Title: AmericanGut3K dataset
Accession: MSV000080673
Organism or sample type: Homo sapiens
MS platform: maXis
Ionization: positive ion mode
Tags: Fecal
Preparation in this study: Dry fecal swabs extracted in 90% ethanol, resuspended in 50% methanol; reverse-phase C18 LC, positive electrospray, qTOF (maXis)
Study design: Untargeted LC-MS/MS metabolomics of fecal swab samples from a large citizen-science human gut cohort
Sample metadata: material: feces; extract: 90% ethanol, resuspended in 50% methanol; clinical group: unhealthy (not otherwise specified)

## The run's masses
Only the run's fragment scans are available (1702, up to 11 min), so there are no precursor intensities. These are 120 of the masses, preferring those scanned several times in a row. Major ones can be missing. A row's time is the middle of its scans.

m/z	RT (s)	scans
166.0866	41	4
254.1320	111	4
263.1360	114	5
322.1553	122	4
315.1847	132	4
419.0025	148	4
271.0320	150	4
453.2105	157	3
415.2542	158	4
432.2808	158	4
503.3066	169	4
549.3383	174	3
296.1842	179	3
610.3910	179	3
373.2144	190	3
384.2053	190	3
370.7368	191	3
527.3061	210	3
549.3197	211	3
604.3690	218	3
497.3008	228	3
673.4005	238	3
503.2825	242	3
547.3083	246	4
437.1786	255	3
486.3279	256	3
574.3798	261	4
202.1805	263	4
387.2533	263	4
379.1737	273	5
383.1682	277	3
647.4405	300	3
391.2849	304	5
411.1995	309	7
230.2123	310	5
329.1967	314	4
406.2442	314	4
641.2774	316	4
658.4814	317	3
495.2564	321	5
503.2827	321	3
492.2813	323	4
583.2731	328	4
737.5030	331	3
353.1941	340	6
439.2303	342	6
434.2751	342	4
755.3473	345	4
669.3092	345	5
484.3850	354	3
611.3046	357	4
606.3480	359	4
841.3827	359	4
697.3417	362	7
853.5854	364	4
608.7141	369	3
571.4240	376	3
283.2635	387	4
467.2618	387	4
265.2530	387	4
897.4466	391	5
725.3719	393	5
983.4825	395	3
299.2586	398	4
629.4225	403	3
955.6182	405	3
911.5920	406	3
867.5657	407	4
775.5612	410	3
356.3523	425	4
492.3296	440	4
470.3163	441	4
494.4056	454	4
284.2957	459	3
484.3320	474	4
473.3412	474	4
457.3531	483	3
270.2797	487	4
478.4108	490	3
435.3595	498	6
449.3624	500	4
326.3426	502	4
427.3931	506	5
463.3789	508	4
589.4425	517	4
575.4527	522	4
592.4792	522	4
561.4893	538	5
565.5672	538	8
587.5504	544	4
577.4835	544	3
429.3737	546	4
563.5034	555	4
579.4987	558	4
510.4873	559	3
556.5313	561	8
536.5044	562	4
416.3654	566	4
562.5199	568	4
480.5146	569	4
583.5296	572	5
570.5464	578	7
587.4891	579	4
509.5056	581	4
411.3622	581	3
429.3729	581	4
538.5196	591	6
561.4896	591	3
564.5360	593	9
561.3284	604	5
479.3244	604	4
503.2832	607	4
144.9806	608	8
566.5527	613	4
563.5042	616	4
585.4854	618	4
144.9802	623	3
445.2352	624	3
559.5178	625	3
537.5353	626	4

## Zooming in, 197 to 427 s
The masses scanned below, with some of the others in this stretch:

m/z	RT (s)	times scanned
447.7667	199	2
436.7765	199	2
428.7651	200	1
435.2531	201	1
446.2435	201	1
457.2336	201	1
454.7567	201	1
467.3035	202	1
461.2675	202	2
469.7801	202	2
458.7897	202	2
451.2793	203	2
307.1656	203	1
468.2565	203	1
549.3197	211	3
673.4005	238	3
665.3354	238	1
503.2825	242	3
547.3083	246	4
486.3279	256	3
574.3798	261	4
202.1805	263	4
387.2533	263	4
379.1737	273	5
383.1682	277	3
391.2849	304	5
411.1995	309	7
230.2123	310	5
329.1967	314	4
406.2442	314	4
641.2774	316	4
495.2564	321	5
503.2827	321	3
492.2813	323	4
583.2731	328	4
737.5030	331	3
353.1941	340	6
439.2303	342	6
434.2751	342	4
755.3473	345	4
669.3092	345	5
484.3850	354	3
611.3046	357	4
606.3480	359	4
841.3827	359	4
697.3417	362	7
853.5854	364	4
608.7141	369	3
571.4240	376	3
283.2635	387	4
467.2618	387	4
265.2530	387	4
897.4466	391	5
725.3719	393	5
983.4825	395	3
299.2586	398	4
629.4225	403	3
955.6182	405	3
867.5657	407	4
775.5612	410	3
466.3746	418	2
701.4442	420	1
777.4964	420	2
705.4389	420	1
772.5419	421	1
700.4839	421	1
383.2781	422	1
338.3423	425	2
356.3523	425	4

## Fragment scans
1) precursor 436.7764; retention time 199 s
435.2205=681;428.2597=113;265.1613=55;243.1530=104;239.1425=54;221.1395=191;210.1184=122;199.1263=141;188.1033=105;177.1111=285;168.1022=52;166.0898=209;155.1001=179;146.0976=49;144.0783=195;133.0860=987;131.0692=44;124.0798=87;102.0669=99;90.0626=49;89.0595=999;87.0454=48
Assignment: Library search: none. Formula: undetermined. Small ions: 89.0595 C4H9O2+.

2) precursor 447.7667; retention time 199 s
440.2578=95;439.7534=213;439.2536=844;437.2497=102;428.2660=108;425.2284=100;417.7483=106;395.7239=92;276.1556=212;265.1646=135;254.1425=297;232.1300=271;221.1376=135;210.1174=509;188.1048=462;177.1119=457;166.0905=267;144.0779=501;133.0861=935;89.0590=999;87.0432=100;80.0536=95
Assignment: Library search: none. Formula: undetermined. Small ions: 89.0590 C4H9O2+, 87.0432 C4H7O2+.

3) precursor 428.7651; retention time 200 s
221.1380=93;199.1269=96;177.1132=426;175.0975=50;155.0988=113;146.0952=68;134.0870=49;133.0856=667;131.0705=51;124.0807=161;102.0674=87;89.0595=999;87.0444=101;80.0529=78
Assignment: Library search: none. Formula: undetermined. Small ions: 131.0705 C6H11O3+, 89.0595 C4H9O2+, 87.0444 C4H7O2+.

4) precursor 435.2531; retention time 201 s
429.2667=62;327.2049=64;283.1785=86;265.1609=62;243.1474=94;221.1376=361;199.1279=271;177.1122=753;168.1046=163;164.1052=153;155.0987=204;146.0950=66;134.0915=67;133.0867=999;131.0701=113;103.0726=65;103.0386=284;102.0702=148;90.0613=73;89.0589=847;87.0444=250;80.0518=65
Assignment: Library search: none. Formula: undetermined. Small ions: 103.0386 C4H7O3+, 89.0589 C4H9O2+, 87.0444 C4H7O2+.

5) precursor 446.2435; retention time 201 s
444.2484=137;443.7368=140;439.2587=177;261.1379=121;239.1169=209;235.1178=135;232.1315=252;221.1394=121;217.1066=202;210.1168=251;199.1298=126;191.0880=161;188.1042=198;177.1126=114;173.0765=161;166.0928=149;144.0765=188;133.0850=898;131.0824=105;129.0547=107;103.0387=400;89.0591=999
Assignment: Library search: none. Formula: undetermined. Small ions: 129.0547 C6H9O3+, 103.0387 C4H7O3+, 89.0591 C4H9O2+.

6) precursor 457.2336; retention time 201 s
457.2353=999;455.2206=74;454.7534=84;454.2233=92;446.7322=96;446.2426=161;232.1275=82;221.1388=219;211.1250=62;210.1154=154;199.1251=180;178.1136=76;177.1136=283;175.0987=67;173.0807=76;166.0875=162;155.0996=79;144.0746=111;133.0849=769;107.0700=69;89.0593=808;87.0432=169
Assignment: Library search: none. Formula: undetermined. Small ions: 107.0700 C4H11O3+, 89.0593 C4H9O2+, 87.0432 C4H7O2+.

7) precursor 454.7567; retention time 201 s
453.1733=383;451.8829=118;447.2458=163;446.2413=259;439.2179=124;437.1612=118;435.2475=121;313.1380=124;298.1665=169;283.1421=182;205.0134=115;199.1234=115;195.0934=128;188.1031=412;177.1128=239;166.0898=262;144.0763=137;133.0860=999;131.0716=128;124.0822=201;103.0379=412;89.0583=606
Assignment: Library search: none. Formula: undetermined. Small ions: 103.0379 C4H7O3+.

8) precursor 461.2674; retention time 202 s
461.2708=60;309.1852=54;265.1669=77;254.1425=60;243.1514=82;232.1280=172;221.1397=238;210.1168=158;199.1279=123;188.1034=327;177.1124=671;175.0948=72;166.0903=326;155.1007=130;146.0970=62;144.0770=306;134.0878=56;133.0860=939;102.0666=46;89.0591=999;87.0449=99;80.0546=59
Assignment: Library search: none. Tentative formulas, best first: C22H41N2O6S+, score 0.12. Small ions: 146.0970 C10H12N+, 89.0591 C4H9O2+.

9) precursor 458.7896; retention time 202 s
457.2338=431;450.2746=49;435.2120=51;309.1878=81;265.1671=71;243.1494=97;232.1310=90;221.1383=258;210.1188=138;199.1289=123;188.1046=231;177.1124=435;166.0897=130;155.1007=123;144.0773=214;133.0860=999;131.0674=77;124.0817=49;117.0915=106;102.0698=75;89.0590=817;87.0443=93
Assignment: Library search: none. Formula: undetermined. Small ions: 117.0915 C6H13O2+, 89.0590 C4H9O2+, 87.0443 C4H7O2+.

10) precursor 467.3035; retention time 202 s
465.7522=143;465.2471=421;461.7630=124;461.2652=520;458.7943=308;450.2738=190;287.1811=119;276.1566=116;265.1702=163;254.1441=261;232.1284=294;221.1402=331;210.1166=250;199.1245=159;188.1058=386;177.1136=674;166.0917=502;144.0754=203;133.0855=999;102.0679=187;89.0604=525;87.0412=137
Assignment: Best ion formula, uncertain: C26H43O7+. A better scan would help confirm this.

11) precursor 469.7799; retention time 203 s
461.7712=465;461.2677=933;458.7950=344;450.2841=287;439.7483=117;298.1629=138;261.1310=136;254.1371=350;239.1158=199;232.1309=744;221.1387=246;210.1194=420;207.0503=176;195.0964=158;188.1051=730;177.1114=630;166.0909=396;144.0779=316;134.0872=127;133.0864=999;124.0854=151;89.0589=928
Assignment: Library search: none. Formula: undetermined. Small ions: 89.0589 C4H9O2+.

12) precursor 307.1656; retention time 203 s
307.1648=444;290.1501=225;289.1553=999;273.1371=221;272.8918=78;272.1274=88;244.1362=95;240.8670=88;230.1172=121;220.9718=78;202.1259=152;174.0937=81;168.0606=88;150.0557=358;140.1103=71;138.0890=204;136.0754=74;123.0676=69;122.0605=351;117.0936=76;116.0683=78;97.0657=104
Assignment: Likely formula C16H22N2O4 ([M+H]+, ion C16H23N2O4+). A better scan would help confirm this.
Peak formulas, by exact mass:
  122.0605 C7H8NO+ (C9H15NO3 lost)
  136.0754 C8H10NO+ (C8H13NO3 lost)
  230.1172 C14H16NO2+ (C2H7NO2 lost)
  272.1274 C16H18NO3+ (H2O + NH3 lost)
  273.1371 C16H19NO3+•
  289.1553 C16H21N2O3+ (H2O lost)
  307.1648 precursor

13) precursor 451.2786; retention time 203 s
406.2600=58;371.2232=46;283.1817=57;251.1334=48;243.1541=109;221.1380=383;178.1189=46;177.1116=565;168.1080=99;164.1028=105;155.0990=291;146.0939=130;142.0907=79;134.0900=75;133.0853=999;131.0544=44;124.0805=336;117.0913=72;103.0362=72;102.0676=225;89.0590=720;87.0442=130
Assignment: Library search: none. Formula: undetermined. Small ions: 117.0913 C6H13O2+, 89.0590 C4H9O2+, 87.0442 C4H7O2+.

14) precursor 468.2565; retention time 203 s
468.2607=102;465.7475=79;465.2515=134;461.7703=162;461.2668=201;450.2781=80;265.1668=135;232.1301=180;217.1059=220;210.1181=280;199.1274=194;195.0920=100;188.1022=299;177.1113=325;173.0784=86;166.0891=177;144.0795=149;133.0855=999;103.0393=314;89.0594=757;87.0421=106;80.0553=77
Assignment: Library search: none. Formula: undetermined. Small ions: 103.0393 C4H7O3+, 89.0594 C4H9O2+.

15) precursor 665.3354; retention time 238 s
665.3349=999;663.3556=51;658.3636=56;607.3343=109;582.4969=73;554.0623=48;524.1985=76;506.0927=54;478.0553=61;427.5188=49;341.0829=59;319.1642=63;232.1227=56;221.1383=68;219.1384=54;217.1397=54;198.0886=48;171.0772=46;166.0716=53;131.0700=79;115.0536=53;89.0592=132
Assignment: Formula only (level 4): C37H41FN8O3, [M+H]+.
Peak formulas, by exact mass:
  115.0536 C9H7+
  131.0700 C6H11O3+
  166.0716 C6H8N5O+
  217.1397 C7H17N6O2+
  232.1227 C13H15FN3+
  665.3349 precursor

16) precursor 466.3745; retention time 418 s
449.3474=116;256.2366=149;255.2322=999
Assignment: Tentatively CCCCCCCCCCCCCC(=O)OCCOCCOCCOCCOCCO or a related isomer (C24H48O7, [M+NH4]+). Likely class: Fatty Acyls.
Peak formulas, by exact mass:
  255.2322 C16H31O2+
  449.3474 C24H49O7+ (NH3 lost)

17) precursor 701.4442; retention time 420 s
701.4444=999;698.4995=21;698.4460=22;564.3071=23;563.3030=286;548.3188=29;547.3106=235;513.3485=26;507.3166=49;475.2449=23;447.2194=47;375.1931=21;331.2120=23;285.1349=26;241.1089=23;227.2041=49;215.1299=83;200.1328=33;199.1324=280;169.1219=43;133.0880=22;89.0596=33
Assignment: Likely formula C35H66O12 ([M+Na]+, ion C35H66NaO12+). This ion alone may not settle the call.
Peak formulas, by exact mass:
  89.0596 C4H9O2+
  169.1219 C10H17O2+
  199.1324 C11H19O3+
  331.2120 C17H31O6+
  507.3166 C25H47O10+ (C10H19NaO2 lost)
  701.4444 precursor

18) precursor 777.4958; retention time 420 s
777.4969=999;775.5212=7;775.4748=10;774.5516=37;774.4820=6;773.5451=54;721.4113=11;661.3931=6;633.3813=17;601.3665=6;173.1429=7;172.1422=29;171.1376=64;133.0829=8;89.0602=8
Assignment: Best ion formula, uncertain: C38H74NaO14+.

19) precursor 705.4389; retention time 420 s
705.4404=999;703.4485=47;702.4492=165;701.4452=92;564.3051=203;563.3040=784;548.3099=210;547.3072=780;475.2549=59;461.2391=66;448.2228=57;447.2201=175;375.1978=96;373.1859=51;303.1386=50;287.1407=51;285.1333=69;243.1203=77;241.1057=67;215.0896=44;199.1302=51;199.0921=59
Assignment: Likely formula C34H66O13 ([M+Na]+, ion C34H66NaO13+).
Peak formulas, by exact mass:
  199.1302 C9H20NaO3+
  241.1057 C12H17O5+
  243.1203 C10H20NaO5+
  285.1333 C14H21O6+
  303.1386 C21H19O2+
  373.1859 C18H29O8+
  375.1978 C16H32NaO8+
  447.2201 C19H36NaO10+
  547.3072 C25H48NaO11+ (C9H18O2 lost)
  563.3040 C25H48NaO12+ (C9H18O lost)
  705.4404 precursor

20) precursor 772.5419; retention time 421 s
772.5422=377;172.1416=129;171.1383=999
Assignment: [M+NH4]+ of C38H74O14, probably CCCCCCCC(=O)OCCOCCOCCOCCOCCOCCOCCOCCOCCOCCOCCOC(=O)CCCCCCC. Likely class: Glycerolipids.
Peak formulas, by exact mass:
  171.1383 C10H19O2+ (piece *CCOC(=O)CCCCCCC)
  772.5422 precursor
Chance of each structure for C38H74O14 [M+NH4]+:
  CCCCCCCC(=O)OCCOCCOCCOCCOCCOCCOCCOCCOCCOCCOCCOC(=O)CCCCCCC: 0.72
  CCCCCCCC(=O)OCCOCCOCCOCCOCCOCCOCCOCCOCCOCCOCCOC(=O)C(CC)CCCC: 0.06
  CCCCC(CC)C(=O)OCCOCCOCCOCCOCCOCCOCCOCCOCCOCCOCCOC(=O)C(CC)CCCC: 0.04
  something else: 0.18

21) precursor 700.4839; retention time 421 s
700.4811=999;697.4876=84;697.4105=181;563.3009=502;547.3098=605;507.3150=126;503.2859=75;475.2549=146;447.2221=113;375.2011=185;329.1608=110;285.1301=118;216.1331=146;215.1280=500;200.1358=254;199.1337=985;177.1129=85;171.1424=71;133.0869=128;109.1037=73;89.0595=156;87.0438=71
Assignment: Elutes with scan 19, and the two masses fit one molecule, C34H66O13, as [M+Na]+ there and [M+NH4]+ here. That would make the ion C34H70NO13+.

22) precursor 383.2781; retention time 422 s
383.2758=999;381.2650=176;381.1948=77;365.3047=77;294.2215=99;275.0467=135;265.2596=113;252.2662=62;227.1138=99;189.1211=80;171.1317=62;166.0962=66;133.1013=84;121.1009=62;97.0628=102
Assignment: Best ion formula, uncertain: C22H39O5+. A better scan would help confirm this.

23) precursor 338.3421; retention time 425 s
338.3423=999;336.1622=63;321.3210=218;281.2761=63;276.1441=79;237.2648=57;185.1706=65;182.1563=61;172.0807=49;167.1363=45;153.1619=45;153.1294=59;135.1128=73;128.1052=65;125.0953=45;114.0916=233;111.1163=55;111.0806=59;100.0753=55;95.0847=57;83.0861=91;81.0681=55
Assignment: Tentatively the lipid FA 22:1 amide (C22H43NO, [M+H]+).

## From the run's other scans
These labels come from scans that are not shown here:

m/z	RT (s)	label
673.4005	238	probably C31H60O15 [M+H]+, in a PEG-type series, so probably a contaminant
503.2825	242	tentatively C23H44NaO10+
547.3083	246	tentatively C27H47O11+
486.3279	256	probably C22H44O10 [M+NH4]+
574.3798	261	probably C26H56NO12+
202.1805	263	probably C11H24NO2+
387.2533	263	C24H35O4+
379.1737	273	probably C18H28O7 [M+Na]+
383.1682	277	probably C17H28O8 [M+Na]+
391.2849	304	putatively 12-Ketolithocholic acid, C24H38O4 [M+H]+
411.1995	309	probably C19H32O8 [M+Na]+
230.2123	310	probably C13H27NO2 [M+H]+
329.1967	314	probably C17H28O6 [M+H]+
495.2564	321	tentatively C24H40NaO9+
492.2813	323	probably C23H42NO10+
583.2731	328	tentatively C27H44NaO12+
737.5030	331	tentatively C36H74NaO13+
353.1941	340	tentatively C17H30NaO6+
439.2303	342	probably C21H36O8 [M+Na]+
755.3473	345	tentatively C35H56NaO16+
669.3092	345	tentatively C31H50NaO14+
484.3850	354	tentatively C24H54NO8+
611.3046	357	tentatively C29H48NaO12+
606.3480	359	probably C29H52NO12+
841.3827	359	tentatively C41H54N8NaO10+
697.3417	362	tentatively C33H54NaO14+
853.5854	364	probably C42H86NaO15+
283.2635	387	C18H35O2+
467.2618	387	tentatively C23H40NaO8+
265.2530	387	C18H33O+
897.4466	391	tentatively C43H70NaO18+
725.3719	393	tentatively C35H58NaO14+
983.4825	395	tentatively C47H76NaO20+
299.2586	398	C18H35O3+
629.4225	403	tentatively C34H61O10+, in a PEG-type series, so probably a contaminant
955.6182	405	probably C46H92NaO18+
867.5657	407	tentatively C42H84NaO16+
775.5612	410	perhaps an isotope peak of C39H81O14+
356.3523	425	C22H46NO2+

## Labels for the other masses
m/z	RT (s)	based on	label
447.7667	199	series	likely an ethoxylated polymer, one of a series with steps of C2H4O
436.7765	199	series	likely an ethoxylated polymer, one of a series with steps of C2H4O
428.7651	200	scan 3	unlabelled
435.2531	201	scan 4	unlabelled
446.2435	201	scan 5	unlabelled
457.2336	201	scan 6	unlabelled
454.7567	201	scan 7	unlabelled
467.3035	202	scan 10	tentatively C26H43O7+, in a PEG-type series, so probably a contaminant
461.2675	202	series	likely an ethoxylated polymer, one of a series with steps of C2H4O
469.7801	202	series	likely an ethoxylated polymer, one of a series with steps of C2H4O
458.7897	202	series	likely an ethoxylated polymer, one of a series with steps of C2H4O
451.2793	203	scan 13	unlabelled
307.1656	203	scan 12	probably C16H22N2O4 [M+H]+
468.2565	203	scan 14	unlabelled
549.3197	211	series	likely an ethoxylated polymer, one of a series with steps of C2H4O
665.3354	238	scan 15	probably C37H41FN8O3 [M+H]+
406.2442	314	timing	probably [M+NH4]+ of the molecule that gives 411.1995 (C19H32O8)
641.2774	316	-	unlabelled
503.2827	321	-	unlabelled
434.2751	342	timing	probably [M+NH4]+ of the molecule that gives 439.2303 (C21H36O8)
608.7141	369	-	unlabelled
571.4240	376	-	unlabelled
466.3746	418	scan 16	tentatively CCCCCCCCCCCCCC(=O)OCCOCCOCCOCCOCCO or an isomer, C24H48O7 [M+NH4]+, usually a lab contaminant
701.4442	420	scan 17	probably C35H66O12 [M+Na]+
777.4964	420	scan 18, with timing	probably [M+Na]+ of the molecule that gives 772.5419 (C38H74O14), usually a lab contaminant
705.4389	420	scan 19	probably C34H66O13 [M+Na]+
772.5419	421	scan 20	likely CCCCCCCC(=O)OCCOCCOCCOCCOCCOCCOCCOCCOCCOCCOCCOC(=O)CCCCCCC, C38H74O14 [M+NH4]+, usually a lab contaminant
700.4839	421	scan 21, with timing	probably [M+NH4]+ of the molecule that gives 705.4389 (C34H66O13)
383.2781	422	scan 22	tentatively C22H39O5+
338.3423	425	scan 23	tentatively FA 22:1 amide, C22H43NO [M+H]+, usually a lab contaminant

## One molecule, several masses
- At 309 s, 2 masses probably come from one molecule, C19H32O8: 411.1995 [M+Na]+ and 406.2442 [M+NH4]+.
- At 342 s, 2 masses probably come from one molecule, C21H36O8: 439.2303 [M+Na]+ and 434.2751 [M+NH4]+.
- At 420 s, 2 masses probably come from one molecule, C34H66O13: 705.4389 [M+Na]+ and 700.4839 [M+NH4]+.
- At 421 s, 2 masses probably come from one molecule, likely CCCCCCCC(=O)OCCOCCOCCOCCOCCOCCOCCOCCOCCOCCOCCOC(=O)CCCCCCC (C38H74O14), usually a lab contaminant: 772.5419 [M+NH4]+ and 777.4964 [M+Na]+.